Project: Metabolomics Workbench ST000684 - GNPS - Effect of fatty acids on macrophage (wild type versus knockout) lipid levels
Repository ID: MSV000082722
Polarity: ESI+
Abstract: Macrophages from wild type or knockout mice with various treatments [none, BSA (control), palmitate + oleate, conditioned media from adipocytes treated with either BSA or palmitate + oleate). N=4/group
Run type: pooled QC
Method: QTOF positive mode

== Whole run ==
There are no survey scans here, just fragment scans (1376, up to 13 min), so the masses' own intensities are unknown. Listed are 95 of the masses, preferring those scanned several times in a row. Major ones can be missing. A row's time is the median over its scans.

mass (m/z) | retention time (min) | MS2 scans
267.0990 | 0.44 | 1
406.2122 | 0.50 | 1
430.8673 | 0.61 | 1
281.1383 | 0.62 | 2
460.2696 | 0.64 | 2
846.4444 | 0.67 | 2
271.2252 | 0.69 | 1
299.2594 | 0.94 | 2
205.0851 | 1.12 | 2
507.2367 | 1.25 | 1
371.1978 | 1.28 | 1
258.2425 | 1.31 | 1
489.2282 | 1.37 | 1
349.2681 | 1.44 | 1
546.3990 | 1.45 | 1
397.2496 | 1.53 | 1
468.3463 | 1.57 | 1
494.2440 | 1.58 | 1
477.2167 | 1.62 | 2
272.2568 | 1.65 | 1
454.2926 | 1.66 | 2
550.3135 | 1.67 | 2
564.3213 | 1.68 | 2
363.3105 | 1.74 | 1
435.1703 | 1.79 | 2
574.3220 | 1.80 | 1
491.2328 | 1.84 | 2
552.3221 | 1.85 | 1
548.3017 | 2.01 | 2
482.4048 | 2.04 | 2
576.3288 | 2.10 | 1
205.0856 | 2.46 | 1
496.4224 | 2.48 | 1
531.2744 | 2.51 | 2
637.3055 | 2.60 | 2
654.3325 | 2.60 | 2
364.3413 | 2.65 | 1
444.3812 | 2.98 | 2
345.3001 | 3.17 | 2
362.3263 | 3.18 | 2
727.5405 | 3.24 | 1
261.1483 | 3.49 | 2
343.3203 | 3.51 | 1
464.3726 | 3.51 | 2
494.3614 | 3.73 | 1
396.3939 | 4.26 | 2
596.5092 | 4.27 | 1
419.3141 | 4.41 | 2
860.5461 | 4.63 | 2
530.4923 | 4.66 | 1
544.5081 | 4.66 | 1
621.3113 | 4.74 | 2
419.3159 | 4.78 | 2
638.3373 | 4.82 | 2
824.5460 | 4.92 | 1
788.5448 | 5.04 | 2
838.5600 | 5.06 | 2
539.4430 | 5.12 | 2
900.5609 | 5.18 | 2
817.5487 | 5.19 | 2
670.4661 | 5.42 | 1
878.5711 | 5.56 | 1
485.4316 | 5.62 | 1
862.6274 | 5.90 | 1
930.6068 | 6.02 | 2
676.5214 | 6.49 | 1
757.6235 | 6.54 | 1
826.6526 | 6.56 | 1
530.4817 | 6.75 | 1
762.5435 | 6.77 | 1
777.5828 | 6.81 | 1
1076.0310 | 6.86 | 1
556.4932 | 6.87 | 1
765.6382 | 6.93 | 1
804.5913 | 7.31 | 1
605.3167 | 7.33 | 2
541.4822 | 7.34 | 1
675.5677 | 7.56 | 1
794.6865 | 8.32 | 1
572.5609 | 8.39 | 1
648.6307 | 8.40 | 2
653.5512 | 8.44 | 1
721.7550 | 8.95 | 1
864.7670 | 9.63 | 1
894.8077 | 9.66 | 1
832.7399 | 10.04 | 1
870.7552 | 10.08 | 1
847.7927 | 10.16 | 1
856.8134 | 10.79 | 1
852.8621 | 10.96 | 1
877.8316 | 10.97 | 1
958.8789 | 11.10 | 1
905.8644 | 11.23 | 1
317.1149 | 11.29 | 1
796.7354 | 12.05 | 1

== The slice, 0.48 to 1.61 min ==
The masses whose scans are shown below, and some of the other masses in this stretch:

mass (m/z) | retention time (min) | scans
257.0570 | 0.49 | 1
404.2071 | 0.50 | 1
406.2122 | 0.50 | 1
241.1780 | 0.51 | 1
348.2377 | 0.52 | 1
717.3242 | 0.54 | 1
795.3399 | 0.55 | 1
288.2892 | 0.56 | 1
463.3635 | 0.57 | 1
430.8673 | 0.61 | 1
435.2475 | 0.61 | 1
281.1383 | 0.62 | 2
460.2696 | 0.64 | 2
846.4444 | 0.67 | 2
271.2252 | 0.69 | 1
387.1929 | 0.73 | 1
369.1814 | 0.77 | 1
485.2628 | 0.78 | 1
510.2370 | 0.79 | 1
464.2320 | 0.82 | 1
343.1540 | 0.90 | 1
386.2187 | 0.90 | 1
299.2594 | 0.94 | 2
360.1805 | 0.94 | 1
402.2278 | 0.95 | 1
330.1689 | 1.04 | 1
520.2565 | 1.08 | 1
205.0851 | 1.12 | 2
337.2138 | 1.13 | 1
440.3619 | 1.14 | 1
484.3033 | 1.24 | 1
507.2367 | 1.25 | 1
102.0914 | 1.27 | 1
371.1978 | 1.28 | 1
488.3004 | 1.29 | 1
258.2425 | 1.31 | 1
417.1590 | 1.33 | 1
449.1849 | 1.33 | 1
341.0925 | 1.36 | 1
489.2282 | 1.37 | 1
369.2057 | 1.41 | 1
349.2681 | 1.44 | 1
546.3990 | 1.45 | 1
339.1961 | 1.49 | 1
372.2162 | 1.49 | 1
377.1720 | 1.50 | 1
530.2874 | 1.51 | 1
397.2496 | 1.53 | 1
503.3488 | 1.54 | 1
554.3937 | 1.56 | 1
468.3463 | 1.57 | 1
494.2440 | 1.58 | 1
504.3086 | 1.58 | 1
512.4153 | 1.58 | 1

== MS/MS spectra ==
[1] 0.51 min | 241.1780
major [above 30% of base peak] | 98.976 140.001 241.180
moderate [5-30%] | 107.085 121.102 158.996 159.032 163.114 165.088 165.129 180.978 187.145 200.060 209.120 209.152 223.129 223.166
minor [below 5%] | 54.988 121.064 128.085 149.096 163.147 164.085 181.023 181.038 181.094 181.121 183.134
Losses from the precursor: H2O to 223.166. Small ions: 107.085 C8H11+.

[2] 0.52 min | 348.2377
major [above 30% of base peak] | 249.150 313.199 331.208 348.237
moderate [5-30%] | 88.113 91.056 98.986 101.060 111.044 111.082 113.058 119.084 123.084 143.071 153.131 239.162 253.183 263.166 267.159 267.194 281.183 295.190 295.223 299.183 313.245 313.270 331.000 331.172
Losses from the precursor: H2O + NH3 to 313.199. Small ions: 143.071 C7H11O3+, 111.044 C6H7O2+, 101.060 C5H9O2+.

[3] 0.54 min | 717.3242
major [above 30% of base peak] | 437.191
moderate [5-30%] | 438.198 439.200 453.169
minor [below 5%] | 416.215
Formula candidates: C36H49N2O13+ 0.13.

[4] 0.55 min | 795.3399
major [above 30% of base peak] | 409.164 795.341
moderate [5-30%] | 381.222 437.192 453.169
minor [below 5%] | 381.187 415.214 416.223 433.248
Composition C44H52NaO12+; not identified further. Confidence 0.96.
Peak assignments:
  381.222 C28H29O+
  409.164 C24H25O6+
  437.192 C24H30NaO6+
  795.341 C44H52NaO12+ (precursor)

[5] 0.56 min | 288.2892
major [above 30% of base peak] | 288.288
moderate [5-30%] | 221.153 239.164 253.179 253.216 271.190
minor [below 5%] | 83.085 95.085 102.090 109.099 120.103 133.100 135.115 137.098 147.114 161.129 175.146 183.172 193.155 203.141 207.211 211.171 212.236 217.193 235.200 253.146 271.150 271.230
Small ions: 83.085 C6H11+.

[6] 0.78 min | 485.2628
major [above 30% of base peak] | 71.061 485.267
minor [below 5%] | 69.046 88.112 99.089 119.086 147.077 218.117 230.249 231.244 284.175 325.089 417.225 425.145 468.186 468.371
Small ions: 119.086 C9H11+, 88.112 C5H14N+.

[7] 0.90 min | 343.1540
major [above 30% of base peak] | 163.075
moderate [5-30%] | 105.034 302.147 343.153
Composition C20H23O5+; not identified further. Confidence 1.00.
Peak assignments:
  105.034 C7H5O+
  163.075 C10H11O2+ (C10H12O3 lost)
  343.153 C20H23O5+ (precursor)

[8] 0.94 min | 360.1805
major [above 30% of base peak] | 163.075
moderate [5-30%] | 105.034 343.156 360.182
[M+NH4]+ of C20H22O5; a weak lead is Di(propylene glycol) dibenzoate, CC(COCC(C)OC(=O)c1ccccc1)OC(=O)c1ccccc1 or something close to it. Confidence 0.58.
Candidates for C20H22O5 [M+NH4]+, with the chance of each:
  0.40 Di(propylene glycol) dibenzoate, CC(COCC(C)OC(=O)c1ccccc1)OC(=O)c1ccccc1
  0.08 3-(3-benzoyloxypropoxy)propyl benzoate, O=C(OCCCOCCCOC(=O)c1ccccc1)c1ccccc1
  0.04 2-(2-benzoyloxypropoxy)propyl benzoate, CC(COC(=O)c1ccccc1)OCC(C)OC(=O)c1ccccc1
  0.03 2-(1-benzoyloxypropan-2-yloxy)propyl benzoate, CC(COC(=O)c1ccccc1)OC(C)COC(=O)c1ccccc1
  0.45 something else
Peak assignments:
  105.034 C7H5O+
  163.075 C10H11O2+ (C10H15NO3 lost)
  360.182 C20H26NO5+ (precursor)

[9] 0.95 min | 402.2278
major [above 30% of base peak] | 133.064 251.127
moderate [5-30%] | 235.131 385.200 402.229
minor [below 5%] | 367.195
Tentative composition C23H32NO5+. Confidence 0.67.
Peak assignments:
  133.064 C9H9O+
  251.127 C14H19O4+ (C9H13NO lost)
  385.200 C23H29O5+ (NH3 lost)
  402.229 C23H32NO5+ (precursor)

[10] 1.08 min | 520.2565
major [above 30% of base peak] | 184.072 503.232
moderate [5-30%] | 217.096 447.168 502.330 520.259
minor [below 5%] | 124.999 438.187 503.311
Formula candidates: C31H35N3NaO3+ 0.17; C27H39ClN3O5+ 0.10.

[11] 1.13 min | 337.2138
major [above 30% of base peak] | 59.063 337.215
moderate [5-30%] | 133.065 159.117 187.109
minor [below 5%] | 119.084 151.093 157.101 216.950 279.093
Tentative composition C18H34KO3+. This ion alone may not settle the call.

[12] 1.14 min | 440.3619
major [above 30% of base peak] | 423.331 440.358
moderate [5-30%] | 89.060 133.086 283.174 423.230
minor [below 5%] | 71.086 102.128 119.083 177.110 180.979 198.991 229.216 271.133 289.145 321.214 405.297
[M+NH4]+ of C22H46O7; a weak lead is CCCCCCCCCCOCCOCCOCCOCCOCCOCCO or something close to it. Confidence 0.52. Likely class: Organooxygen compounds.
Peak assignments:
  89.060 C4H9O2+
  133.086 C6H13O3+
  229.216 C14H29O2+
  283.174 C12H27O7+ (C10H23N lost)
  423.331 C22H47O7+ (NH3 lost)
  440.358 C22H50NO7+ (precursor)

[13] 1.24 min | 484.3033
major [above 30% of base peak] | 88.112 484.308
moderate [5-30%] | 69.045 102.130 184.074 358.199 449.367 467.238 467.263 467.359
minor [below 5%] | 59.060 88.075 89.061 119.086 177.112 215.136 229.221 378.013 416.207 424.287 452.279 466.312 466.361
Small ions: 119.086 C9H11+, 88.112 C5H14N+, 88.075 C4H10NO+, 69.045 C3H5N2+.

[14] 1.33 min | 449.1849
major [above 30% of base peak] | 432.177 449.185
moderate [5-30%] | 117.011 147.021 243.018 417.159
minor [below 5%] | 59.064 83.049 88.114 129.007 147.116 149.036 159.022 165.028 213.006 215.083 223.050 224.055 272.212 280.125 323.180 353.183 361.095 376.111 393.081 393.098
Losses from the precursor: CH4O to 417.159. Small ions: 83.049 C5H7O+.

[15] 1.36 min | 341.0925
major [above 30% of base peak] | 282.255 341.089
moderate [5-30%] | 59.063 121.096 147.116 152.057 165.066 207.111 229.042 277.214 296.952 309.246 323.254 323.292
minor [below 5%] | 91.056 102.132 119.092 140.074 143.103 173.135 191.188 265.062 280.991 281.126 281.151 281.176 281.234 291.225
Unassigned.

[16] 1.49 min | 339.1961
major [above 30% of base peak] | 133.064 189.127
Composition C22H27O3+; not identified further. Confidence 0.99.
Peak assignments:
  133.064 C9H9O+
  189.127 C13H17O+ (C9H10O2 lost)

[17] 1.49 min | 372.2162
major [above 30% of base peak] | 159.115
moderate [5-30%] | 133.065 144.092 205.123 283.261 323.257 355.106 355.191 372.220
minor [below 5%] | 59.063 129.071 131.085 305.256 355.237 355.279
Tentative composition C22H30NO4+. This scan alone may not settle the call.

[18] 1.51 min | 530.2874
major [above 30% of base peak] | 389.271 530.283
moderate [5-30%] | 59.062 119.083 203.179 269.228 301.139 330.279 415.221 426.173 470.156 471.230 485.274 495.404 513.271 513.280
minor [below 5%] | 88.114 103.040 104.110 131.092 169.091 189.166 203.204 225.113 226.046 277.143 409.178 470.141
Tentative composition C26H45NO8P+.

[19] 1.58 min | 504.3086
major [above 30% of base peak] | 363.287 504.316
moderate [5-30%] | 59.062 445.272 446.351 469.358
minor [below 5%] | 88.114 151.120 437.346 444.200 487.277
Lipid: LPE 20:3 (C25H46NO7P, [M+H]+).
Peak assignments:
  445.272 C23H42O6P+ (C2H5NO lost)

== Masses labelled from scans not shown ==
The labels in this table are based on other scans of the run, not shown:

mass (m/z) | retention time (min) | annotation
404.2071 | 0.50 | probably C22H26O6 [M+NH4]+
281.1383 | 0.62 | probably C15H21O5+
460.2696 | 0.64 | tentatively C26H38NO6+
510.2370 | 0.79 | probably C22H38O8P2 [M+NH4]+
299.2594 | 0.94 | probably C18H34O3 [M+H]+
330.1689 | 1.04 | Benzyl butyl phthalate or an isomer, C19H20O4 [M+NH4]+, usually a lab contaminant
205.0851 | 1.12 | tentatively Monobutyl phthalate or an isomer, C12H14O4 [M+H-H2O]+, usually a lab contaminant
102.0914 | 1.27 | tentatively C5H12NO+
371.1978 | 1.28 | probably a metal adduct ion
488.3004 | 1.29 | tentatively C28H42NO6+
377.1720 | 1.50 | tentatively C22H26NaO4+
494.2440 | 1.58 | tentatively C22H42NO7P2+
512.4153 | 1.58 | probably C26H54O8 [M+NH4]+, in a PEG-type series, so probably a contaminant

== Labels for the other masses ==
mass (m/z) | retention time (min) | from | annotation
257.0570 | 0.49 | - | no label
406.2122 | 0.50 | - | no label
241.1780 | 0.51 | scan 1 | no label
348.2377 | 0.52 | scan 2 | no label
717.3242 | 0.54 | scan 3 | no label
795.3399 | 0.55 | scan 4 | C44H52NaO12+
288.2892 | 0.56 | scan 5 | no label
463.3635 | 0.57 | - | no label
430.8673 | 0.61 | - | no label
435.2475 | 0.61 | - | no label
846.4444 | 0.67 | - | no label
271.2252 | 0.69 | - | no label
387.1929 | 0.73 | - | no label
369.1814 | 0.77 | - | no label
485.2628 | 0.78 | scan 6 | no label
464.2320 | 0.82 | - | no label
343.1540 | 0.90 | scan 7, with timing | probably [M+H]+ of the molecule that gives 360.1805 (tentatively Di(propylene glycol) dibenzoate or an isomer), usually a lab contaminant
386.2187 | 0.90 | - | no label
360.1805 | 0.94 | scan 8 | tentatively Di(propylene glycol) dibenzoate or an isomer, C20H22O5 [M+NH4]+, usually a lab contaminant
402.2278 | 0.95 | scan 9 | tentatively C23H32NO5+
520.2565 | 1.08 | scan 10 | no label
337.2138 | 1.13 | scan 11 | tentatively C18H34KO3+
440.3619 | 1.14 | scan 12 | tentatively CCCCCCCCCCOCCOCCOCCOCCOCCOCCO or an isomer, C22H46O7 [M+NH4]+, usually a lab contaminant
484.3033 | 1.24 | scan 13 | no label
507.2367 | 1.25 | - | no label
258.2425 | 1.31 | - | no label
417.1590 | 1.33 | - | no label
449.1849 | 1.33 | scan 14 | no label
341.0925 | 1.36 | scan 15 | no label
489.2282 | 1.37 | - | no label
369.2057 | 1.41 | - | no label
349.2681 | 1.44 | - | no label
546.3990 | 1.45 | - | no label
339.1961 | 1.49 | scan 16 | C22H27O3+
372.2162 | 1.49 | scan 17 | tentatively C22H30NO4+
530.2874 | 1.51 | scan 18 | tentatively C26H45NO8P+
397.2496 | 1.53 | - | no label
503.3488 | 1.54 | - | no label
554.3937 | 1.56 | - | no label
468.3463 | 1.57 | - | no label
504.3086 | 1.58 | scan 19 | LPE 20:3, C25H46NO7P [M+H]+

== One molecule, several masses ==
- At 0.94 min, 2 masses probably come from one molecule, tentatively Di(propylene glycol) dibenzoate or an isomer (C20H22O5), usually a lab contaminant: 360.1805 [M+NH4]+ and 343.1540 [M+H]+.